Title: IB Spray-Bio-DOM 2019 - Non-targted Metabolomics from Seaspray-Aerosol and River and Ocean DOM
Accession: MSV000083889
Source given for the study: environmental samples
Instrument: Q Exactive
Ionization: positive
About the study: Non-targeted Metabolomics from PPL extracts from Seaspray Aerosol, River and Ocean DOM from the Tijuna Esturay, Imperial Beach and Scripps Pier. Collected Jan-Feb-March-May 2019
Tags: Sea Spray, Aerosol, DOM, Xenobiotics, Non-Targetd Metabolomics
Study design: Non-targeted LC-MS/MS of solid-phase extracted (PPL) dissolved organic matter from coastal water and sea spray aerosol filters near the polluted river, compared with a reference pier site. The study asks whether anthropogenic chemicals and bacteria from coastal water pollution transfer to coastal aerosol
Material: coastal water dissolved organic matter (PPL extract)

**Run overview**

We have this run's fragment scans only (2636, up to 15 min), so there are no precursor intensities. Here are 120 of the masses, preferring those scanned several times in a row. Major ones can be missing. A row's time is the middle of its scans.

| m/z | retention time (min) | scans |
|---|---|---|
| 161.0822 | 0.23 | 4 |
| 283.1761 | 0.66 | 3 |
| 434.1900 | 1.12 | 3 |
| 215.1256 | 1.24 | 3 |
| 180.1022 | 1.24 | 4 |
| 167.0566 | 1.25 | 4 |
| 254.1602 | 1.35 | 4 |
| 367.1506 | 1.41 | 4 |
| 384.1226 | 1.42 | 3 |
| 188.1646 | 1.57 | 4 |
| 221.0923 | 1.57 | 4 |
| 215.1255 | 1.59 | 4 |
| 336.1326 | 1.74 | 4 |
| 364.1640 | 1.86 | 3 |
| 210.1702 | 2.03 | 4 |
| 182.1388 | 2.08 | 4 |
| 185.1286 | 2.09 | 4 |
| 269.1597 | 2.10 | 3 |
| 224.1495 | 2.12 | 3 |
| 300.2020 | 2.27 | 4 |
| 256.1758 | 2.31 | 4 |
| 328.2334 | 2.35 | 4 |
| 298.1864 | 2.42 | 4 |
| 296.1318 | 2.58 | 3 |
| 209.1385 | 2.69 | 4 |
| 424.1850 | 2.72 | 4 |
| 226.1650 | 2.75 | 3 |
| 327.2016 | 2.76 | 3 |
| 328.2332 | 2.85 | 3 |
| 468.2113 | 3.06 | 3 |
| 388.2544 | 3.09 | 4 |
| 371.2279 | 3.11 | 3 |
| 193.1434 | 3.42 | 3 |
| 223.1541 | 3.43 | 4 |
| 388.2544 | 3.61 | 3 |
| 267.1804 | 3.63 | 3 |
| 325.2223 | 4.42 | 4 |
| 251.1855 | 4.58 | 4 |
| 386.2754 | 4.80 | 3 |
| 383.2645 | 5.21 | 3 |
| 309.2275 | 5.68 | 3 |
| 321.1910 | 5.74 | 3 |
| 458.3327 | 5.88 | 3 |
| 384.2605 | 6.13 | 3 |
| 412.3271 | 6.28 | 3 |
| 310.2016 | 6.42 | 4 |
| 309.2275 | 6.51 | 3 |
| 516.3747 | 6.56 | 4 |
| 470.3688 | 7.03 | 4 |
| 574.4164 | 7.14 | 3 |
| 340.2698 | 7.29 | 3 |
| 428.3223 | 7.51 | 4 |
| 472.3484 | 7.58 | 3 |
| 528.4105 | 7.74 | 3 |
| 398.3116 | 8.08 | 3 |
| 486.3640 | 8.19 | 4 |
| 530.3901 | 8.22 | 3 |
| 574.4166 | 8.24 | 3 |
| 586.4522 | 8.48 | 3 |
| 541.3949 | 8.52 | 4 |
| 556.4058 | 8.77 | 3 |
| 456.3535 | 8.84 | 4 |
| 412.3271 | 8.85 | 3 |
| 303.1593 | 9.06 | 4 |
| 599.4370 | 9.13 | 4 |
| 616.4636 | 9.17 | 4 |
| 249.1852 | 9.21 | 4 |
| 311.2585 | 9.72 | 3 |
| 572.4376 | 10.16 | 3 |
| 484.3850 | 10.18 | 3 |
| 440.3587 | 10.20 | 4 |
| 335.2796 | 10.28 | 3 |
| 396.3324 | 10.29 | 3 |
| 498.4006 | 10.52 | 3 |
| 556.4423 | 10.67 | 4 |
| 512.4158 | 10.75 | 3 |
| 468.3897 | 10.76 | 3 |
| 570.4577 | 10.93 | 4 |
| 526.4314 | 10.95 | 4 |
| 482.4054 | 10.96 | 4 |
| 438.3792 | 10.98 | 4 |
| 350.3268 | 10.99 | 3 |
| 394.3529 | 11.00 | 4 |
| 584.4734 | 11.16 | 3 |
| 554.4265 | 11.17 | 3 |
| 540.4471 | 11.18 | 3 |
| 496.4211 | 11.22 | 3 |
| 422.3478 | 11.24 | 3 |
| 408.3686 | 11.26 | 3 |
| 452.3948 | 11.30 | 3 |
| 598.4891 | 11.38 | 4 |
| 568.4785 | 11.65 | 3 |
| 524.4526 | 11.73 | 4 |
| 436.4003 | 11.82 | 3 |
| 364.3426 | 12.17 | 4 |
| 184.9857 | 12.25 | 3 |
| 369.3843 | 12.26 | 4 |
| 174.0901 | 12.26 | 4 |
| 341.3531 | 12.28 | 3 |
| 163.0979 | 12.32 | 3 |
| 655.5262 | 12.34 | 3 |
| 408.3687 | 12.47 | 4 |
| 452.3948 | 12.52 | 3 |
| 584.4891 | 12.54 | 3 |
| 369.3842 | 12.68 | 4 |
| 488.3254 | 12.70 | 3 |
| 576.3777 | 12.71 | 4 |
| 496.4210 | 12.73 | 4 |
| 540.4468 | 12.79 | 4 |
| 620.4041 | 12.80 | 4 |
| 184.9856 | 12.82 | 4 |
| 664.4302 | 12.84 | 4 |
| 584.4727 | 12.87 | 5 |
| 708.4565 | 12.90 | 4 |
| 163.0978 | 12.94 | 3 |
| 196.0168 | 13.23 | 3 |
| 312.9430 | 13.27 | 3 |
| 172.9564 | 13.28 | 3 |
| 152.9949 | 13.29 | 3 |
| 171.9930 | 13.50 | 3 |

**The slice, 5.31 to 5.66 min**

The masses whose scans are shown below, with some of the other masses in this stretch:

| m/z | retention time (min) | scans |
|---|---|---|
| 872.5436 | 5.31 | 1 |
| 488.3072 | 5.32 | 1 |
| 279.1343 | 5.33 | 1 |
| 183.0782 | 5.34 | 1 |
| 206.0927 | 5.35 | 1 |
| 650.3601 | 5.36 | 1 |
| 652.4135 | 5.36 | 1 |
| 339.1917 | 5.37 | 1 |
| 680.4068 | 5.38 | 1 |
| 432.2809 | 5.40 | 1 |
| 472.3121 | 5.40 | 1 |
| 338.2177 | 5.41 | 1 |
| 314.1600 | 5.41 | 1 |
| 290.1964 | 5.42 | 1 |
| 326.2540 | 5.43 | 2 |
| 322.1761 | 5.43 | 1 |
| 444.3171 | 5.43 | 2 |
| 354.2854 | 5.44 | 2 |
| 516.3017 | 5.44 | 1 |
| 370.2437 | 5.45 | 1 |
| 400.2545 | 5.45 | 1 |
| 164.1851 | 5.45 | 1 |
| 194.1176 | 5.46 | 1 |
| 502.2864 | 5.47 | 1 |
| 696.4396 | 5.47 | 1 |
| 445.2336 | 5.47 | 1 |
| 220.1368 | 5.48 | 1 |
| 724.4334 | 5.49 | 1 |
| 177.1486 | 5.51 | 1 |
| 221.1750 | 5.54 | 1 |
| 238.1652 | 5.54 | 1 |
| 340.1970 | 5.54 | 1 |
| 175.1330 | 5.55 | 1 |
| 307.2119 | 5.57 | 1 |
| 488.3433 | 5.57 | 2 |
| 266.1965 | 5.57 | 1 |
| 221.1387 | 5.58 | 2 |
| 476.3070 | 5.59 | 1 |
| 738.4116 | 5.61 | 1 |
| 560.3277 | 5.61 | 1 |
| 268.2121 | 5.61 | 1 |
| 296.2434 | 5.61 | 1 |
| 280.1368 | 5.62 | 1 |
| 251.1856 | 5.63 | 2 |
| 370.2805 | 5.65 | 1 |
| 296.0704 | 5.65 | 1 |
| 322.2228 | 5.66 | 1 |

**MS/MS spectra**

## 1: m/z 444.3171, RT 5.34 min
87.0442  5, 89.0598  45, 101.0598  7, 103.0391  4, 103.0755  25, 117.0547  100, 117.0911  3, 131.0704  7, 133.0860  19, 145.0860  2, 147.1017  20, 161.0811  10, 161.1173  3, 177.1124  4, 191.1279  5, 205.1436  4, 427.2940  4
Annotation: C20H46NO9+; most likely C20H42O9 as [M+NH4]+. No structure assigned.
Peaks:
191.1279 C9H19O4+
177.1124 C8H17O4+
161.0811 C7H13O4+
147.1017 C7H15O3+
131.0704 C6H11O3+
117.0547 C5H9O3+
103.0755 C5H11O2+
101.0598 C5H9O2+
89.0598 C4H9O2+
87.0442 C4H7O2+

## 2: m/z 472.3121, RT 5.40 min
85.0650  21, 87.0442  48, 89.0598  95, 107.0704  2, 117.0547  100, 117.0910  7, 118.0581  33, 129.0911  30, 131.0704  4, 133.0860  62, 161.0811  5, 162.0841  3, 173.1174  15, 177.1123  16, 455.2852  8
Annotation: C21H46NO10+; most likely C21H42O10 as [M+NH4]+. No structure assigned.
Peaks:
455.2852 C21H43O10+ (loss of NH3)
177.1123 C8H17O4+
173.1174 C9H17O3+
161.0811 C7H13O4+
129.0911 C7H13O2+
117.0910 C6H13O2+
117.0547 C5H9O3+
89.0598 C4H9O2+
87.0442 C4H7O2+
85.0650 C5H9O+
Ranked candidates for C21H42O10 [M+NH4]+:
C=CCOCCOCCOCCOCCOCCOCCOCCOCCOCCO (36%)
something else (64%)

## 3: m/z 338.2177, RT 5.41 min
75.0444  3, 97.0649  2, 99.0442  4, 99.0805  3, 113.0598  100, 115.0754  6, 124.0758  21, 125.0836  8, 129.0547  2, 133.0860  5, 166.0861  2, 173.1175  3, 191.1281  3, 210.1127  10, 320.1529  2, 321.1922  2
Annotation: Composition C15H32NO7+; not identified further.
Peaks:
115.0754 C6H11O2+
113.0598 C6H9O2+
99.0442 C5H7O2+

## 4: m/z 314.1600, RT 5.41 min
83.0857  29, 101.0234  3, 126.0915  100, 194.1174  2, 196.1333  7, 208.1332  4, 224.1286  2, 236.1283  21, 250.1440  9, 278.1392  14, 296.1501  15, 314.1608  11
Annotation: Composition C15H24NO6+; not identified further.
Peaks:
314.1608 C15H24NO6+ (precursor)
296.1501 C15H22NO5+ (loss of H2O)
278.1392 C15H20NO4+ (loss of 2 H2O)
250.1440 C14H20NO3+ (loss of CH2O2 + H2O)
236.1283 C13H18NO3+ (loss of C2H6O3)
196.1333 C11H18NO2+
126.0915 C7H12NO+
83.0857 C6H11+

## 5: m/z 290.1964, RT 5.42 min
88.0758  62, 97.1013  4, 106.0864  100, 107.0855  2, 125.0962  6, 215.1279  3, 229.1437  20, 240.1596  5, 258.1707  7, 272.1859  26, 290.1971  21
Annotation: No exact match. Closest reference: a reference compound, O=C(CCCCCCCCCO)N(CCO)CCO ([M+H]+ 276.2169), shifted by +13.9793 (+O -H2). So [M+H]+ of C14H27NO5. Treat the relationship as a lead only.
Peaks:
290.1971 C14H28NO5+ (precursor)
272.1859 C14H26NO4+ (loss of H2O)
229.1437 C12H21O4+ (loss of C2H7NO)
125.0962 C8H13O+
107.0855 C8H11+
106.0864 C4H12NO2+
97.1013 C7H13+
88.0758 C4H10NO+

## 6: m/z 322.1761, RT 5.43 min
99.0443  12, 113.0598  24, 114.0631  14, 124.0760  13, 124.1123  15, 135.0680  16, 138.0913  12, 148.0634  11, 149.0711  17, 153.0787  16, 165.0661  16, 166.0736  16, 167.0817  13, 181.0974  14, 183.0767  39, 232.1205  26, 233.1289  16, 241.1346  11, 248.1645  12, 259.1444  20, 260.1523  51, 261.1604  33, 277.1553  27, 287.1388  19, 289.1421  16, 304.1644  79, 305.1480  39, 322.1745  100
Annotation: Mass differences fit H2O to 304.1644, H2O + NH3 to 287.1388, CH3NO to 277.1553. Fragments with one fitting formula: 167.0817 C8H11N2O2+, 138.0913 C8H12NO+, 124.1123 C8H14N+, 124.0760 C7H10NO+, 113.0598 C6H9O2+, 99.0443 C5H7O2+.

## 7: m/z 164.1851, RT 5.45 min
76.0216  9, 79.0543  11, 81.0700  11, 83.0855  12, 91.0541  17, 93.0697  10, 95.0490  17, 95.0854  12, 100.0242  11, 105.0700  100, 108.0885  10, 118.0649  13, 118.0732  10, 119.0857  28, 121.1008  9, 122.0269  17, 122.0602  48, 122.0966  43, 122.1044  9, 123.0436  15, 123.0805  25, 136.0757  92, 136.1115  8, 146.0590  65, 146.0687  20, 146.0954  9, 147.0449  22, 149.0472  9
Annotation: Unassigned.

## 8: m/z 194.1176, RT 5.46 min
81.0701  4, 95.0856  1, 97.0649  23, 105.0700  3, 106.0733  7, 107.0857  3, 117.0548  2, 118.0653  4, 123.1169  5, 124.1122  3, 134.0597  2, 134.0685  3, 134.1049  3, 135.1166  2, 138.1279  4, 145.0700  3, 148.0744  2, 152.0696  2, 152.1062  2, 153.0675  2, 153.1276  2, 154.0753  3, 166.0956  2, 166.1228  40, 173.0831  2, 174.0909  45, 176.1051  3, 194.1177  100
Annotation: Composition C11H16NO2+; not identified further.
Peaks:
194.1177 C11H16NO2+ (precursor)
166.1228 C10H16NO+ (loss of CO)
152.1062 C9H14NO+ (loss of C2H2O)
138.1279 C9H16N+ (loss of C2O2)
124.1122 C8H14N+ (loss of C3H2O2)
123.1169 C9H15+ (loss of C2HNO2)
118.0653 C8H8N+ (loss of C3H8O2)
107.0857 C8H11+ (loss of C3H5NO2)
105.0700 C8H9+ (loss of C3H7NO2)
97.0649 C6H9O+ (loss of C5H7NO)
81.0701 C6H9+

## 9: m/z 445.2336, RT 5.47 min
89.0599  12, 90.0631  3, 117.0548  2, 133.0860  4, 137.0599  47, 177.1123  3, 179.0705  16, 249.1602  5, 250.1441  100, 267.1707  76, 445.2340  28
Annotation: C24H33N2O6+; most likely C24H32N2O6 as [M+H]+. No structure assigned.
Peaks:
445.2340 C24H33N2O6+ (precursor)
267.1707 C14H23N2O3+
250.1441 C14H20NO3+
249.1602 C14H21N2O2+
179.0705 C10H11O3+
137.0599 C8H9O2+
Ranked candidates for C24H32N2O6 [M+H]+:
JBIR-94, COc1cc(CCC(=O)NCCCCNC(=O)CCc2ccc(O)c(OC)c2)ccc1O (50%)
COc1ccc(CCC(=O)NCCCCNC(=O)CCc2ccc(OC)c(O)c2)cc1O (in silico) (5%)
something else (45%)

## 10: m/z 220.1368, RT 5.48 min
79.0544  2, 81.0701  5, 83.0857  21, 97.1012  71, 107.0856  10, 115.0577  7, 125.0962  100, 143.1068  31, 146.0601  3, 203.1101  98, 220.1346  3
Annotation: Composition C10H22NO2S+; not identified further.
Peaks:
220.1346 C10H22NO2S+ (precursor)
203.1101 C10H19O2S+ (loss of NH3)
143.1068 C8H15O2+ (loss of C2H7NS)
125.0962 C8H13O+
115.0577 C6H11S+
107.0856 C8H11+
97.1012 C7H13+
83.0857 C6H11+
81.0701 C6H9+

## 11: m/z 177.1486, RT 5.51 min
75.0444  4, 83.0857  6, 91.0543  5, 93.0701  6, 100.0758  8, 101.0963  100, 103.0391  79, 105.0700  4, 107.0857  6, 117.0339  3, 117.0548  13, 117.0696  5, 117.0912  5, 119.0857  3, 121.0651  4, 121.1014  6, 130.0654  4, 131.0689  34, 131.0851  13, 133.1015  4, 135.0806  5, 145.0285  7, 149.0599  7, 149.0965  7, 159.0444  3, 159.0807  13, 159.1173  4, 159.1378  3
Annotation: C9H21O3+; most likely C9H20O3 as [M+H]+. No structure assigned.

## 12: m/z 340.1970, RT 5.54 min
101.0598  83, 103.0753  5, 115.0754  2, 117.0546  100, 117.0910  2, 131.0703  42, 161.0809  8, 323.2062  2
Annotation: C14H30NO8+; most likely C14H26O8 as [M+NH4]+. No structure assigned.
Peaks:
161.0809 C7H13O4+
131.0703 C6H11O3+
117.0546 C5H9O3+
103.0753 C5H11O2+
101.0598 C5H9O2+
Ranked candidates for C14H26O8 [M+NH4]+:
COC(=O)COCCOCCOCCOCCOCC(C)=O (in silico) (13%)
COC(=O)CCOCCOCCOCCOCCC(=O)OC (3%)
O=CCCOCCOCCOCCOCCOCCC(=O)O (3%)
something else (81%)

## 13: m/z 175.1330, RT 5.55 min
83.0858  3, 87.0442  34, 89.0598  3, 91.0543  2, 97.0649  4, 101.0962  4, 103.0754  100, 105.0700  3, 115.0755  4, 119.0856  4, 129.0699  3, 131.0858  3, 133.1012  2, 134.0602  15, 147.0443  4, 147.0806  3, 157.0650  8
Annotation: Composition C9H19O3+; not identified further.
Peaks:
103.0754 C5H11O2+ (loss of C4H8O)
97.0649 C6H9O+
87.0442 C4H7O2+ (loss of C5H12O)

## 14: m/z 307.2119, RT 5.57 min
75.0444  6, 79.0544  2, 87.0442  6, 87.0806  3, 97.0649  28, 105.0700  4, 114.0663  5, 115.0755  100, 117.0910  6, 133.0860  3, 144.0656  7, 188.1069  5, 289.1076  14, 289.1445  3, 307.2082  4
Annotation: C15H31O6+; most likely C15H30O6 as [M+H]+. No structure assigned.
Peaks:
307.2082 C15H31O6+ (precursor)
117.0910 C6H13O2+
115.0755 C6H11O2+
105.0700 C8H9+
97.0649 C6H9O+
87.0442 C4H7O2+
75.0444 C3H7O2+

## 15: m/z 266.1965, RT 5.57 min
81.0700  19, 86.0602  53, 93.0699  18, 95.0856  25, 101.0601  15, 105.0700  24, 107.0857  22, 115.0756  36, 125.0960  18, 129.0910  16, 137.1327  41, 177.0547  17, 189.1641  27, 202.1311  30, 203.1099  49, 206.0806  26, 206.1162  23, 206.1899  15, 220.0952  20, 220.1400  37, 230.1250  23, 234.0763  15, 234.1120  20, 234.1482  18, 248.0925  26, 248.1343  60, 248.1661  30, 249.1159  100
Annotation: Ion formula probably C12H28NO5+. Another ion of the same compound would help confirm this.

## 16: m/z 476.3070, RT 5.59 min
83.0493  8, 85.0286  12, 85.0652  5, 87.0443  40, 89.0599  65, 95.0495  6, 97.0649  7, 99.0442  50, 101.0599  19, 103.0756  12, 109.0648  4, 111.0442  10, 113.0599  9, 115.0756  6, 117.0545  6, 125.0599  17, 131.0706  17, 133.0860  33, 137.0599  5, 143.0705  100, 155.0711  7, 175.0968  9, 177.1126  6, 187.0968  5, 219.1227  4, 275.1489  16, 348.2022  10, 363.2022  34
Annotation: C20H46NO11+; most likely C20H42O11 as [M+NH4]+. No structure assigned.
Peaks:
363.2022 C17H31O8+
219.1227 C10H19O5+
187.0968 C9H15O4+
177.1126 C8H17O4+
175.0968 C8H15O4+
155.0711 C8H11O3+
143.0705 C7H11O3+
137.0599 C8H9O2+
131.0706 C6H11O3+
125.0599 C7H9O2+
117.0545 C5H9O3+
115.0756 C6H11O2+
113.0599 C6H9O2+
111.0442 C6H7O2+
103.0756 C5H11O2+
101.0599 C5H9O2+
99.0442 C5H7O2+
97.0649 C6H9O+
95.0495 C6H7O+
89.0599 C4H9O2+
87.0443 C4H7O2+
85.0652 C5H9O+
85.0286 C4H5O2+
83.0493 C5H7O+
Ranked candidates for C20H42O11 [M+NH4]+:
decaethylene glycol, OCCOCCOCCOCCOCCOCCOCCOCCOCCOCCO (12%)
something else (88%)

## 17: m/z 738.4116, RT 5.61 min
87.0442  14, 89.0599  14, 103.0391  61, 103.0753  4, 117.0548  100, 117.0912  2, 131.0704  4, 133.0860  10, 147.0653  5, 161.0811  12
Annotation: Tentatively COC(=O)COCCOCCOCCOCCOCCOCCOCCOCCOCCOCCOCCOCCOCCOCC(=O)O (C31H60O18, [M+NH4]+).
Peaks:
161.0811 C7H13O4+
147.0653 C6H11O4+
117.0548 C5H9O3+
103.0391 C4H7O3+
89.0599 C4H9O2+
87.0442 C4H7O2+
Ranked candidates for C31H60O18 [M+NH4]+:
COC(=O)COCCOCCOCCOCCOCCOCCOCCOCCOCCOCCOCCOCCOCCOCC(=O)O (54%)
something else (46%)

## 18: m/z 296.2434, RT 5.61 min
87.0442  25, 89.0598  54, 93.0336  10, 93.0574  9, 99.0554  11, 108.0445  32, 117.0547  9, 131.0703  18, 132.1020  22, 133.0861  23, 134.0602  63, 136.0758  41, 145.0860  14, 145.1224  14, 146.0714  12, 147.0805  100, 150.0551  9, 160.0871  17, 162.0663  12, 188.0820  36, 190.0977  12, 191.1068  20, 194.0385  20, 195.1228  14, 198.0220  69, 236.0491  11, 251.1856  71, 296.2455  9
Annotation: Ion formula probably C14H34NO5+. A better scan would help confirm this.

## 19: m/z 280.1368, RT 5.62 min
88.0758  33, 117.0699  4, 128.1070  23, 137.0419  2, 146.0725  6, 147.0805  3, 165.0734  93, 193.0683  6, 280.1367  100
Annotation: Putatively 2-Methyl-4'-(methylthio)-2-morpholinopropiophenone (C15H21NO2S, [M+H]+): CSc1ccc(C(=O)C(C)(C)N2CCOCC2)cc1.
Peaks:
280.1367 C15H22NO2S+ (precursor)
193.0683 C11H13OS+ (*C(C)(C)C(=O)c1ccc(SC)cc1)
165.0734 C10H13S+
137.0419 C8H9S+
128.1070 C7H14NO+ (*C(C)(C)N1CCOCC1)
117.0699 C9H9+
88.0758 C4H10NO+ (*N1CCOCC1)

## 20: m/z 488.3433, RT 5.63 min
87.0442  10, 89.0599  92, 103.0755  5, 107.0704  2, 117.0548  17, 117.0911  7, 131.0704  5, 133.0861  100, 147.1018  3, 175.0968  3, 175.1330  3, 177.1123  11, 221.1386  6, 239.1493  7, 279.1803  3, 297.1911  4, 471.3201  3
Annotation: Level 3: related to the [M+NH4]+ ion of undecaethylene glycol, OCCOCCOCCOCCOCCOCCOCCOCCOCCOCCOCCO, with -O2 (-31.9898 Da). Formula C22H46O10, [M+NH4]+. Likely change: two oxygens fewer. The link is tentative.
Peaks:
239.1493 C10H23O6+
221.1386 C10H21O5+
177.1123 C8H17O4+
175.0968 C8H15O4+
131.0704 C6H11O3+
89.0599 C4H9O2+
87.0442 C4H7O2+

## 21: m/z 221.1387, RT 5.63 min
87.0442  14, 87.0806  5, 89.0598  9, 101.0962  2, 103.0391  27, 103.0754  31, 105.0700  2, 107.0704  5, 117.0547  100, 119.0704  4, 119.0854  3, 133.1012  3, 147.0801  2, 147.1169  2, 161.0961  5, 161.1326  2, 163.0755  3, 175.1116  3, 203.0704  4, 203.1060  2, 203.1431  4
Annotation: C10H21O5+; most likely C10H20O5 as [M+H]+. No structure assigned.
Peaks:
119.0704 C5H11O3+
117.0547 C5H9O3+
107.0704 C4H11O3+
103.0754 C5H11O2+
103.0391 C4H7O3+
89.0598 C4H9O2+
87.0806 C5H11O+
87.0442 C4H7O2+

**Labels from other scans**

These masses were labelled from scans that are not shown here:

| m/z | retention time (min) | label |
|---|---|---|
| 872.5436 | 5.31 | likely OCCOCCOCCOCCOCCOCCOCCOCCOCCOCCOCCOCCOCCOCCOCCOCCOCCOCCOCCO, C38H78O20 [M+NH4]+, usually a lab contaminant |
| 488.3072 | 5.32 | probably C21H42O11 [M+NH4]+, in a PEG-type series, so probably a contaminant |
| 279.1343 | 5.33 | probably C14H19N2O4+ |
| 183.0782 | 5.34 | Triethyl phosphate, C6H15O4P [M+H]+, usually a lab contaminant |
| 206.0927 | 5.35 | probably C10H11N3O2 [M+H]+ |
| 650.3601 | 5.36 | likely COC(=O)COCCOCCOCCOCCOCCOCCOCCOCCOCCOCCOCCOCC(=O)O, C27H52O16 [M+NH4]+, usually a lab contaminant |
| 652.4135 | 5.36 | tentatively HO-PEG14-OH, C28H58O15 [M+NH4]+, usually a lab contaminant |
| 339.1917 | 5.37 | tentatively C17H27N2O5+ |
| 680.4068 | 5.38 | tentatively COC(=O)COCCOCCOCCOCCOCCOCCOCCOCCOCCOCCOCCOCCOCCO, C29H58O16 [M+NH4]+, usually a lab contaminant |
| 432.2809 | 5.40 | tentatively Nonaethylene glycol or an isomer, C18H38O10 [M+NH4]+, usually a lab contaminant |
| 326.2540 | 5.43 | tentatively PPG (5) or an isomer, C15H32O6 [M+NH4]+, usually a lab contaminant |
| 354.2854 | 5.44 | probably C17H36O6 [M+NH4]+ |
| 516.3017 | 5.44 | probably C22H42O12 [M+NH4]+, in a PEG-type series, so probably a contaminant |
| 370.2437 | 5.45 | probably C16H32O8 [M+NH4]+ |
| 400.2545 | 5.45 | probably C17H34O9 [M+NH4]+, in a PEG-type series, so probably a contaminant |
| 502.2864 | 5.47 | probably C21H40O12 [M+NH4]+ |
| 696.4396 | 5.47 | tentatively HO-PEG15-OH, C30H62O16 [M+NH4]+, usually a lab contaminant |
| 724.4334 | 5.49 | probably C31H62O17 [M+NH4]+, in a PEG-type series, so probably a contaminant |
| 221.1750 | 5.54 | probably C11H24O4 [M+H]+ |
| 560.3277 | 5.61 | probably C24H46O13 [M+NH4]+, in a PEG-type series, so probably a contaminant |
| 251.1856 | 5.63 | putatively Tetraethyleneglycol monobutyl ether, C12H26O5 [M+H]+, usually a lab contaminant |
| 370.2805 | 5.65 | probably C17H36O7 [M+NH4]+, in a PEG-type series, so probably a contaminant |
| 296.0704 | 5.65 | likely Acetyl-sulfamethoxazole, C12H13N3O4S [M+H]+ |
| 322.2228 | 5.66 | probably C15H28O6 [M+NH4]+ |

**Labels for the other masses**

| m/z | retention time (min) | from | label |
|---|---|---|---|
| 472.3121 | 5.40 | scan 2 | probably C21H42O10 [M+NH4]+, in a PEG-type series, so probably a contaminant |
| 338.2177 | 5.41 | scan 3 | C15H32NO7+ |
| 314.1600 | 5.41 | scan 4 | C15H24NO6+ |
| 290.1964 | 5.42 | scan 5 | probably C14H27NO5 [M+H]+ |
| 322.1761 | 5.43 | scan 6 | not assigned |
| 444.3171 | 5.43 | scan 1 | probably C20H42O9 [M+NH4]+, in a PEG-type series, so probably a contaminant |
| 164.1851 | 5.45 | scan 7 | not assigned |
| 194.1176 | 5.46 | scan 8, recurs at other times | C11H16NO2+ (perhaps background, or a peak's tail) |
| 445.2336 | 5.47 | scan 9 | probably C24H32N2O6 [M+H]+ |
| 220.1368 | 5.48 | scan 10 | C10H22NO2S+ |
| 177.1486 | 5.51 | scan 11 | probably C9H20O3 [M+H]+ |
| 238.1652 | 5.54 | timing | probably [M+NH4]+ of the molecule that gives 221.1387 (C10H20O5) |
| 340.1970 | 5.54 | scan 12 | probably C14H26O8 [M+NH4]+, in a PEG-type series, so probably a contaminant |
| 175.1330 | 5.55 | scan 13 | C9H19O3+ |
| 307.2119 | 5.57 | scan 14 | probably C15H30O6 [M+H]+ |
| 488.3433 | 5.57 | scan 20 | probably C22H46O10 [M+NH4]+, in a PEG-type series, so probably a contaminant |
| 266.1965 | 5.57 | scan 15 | tentatively C12H28NO5+, in a PEG-type series, so probably a contaminant |
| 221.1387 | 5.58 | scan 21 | probably C10H20O5 [M+H]+ |
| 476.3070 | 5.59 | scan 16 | probably C20H42O11 [M+NH4]+ |
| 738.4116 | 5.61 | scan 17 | tentatively COC(=O)COCCOCCOCCOCCOCCOCCOCCOCCOCCOCCOCCOCCOCCOCC(=O)O, C31H60O18 [M+NH4]+, usually a lab contaminant |
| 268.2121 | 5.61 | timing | probably [M+NH4]+ of the molecule that gives 251.1856 (putatively Tetraethyleneglycol monobutyl ether), usually a lab contaminant |
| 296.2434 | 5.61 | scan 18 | tentatively C14H34NO5+ |
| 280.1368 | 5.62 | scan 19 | putatively 2-Methyl-4'-(methylthio)-2-morpholinopropiophenone, C15H21NO2S [M+H]+, usually a lab contaminant |

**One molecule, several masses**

- At 5.58 min, 2 masses probably come from one molecule, C10H20O5: 221.1387 [M+H]+ and 238.1652 [M+NH4]+.
- At 5.63 min, 2 masses probably come from one molecule, putatively Tetraethyleneglycol monobutyl ether (C12H26O5), usually a lab contaminant: 251.1856 [M+H]+ and 268.2121 [M+NH4]+.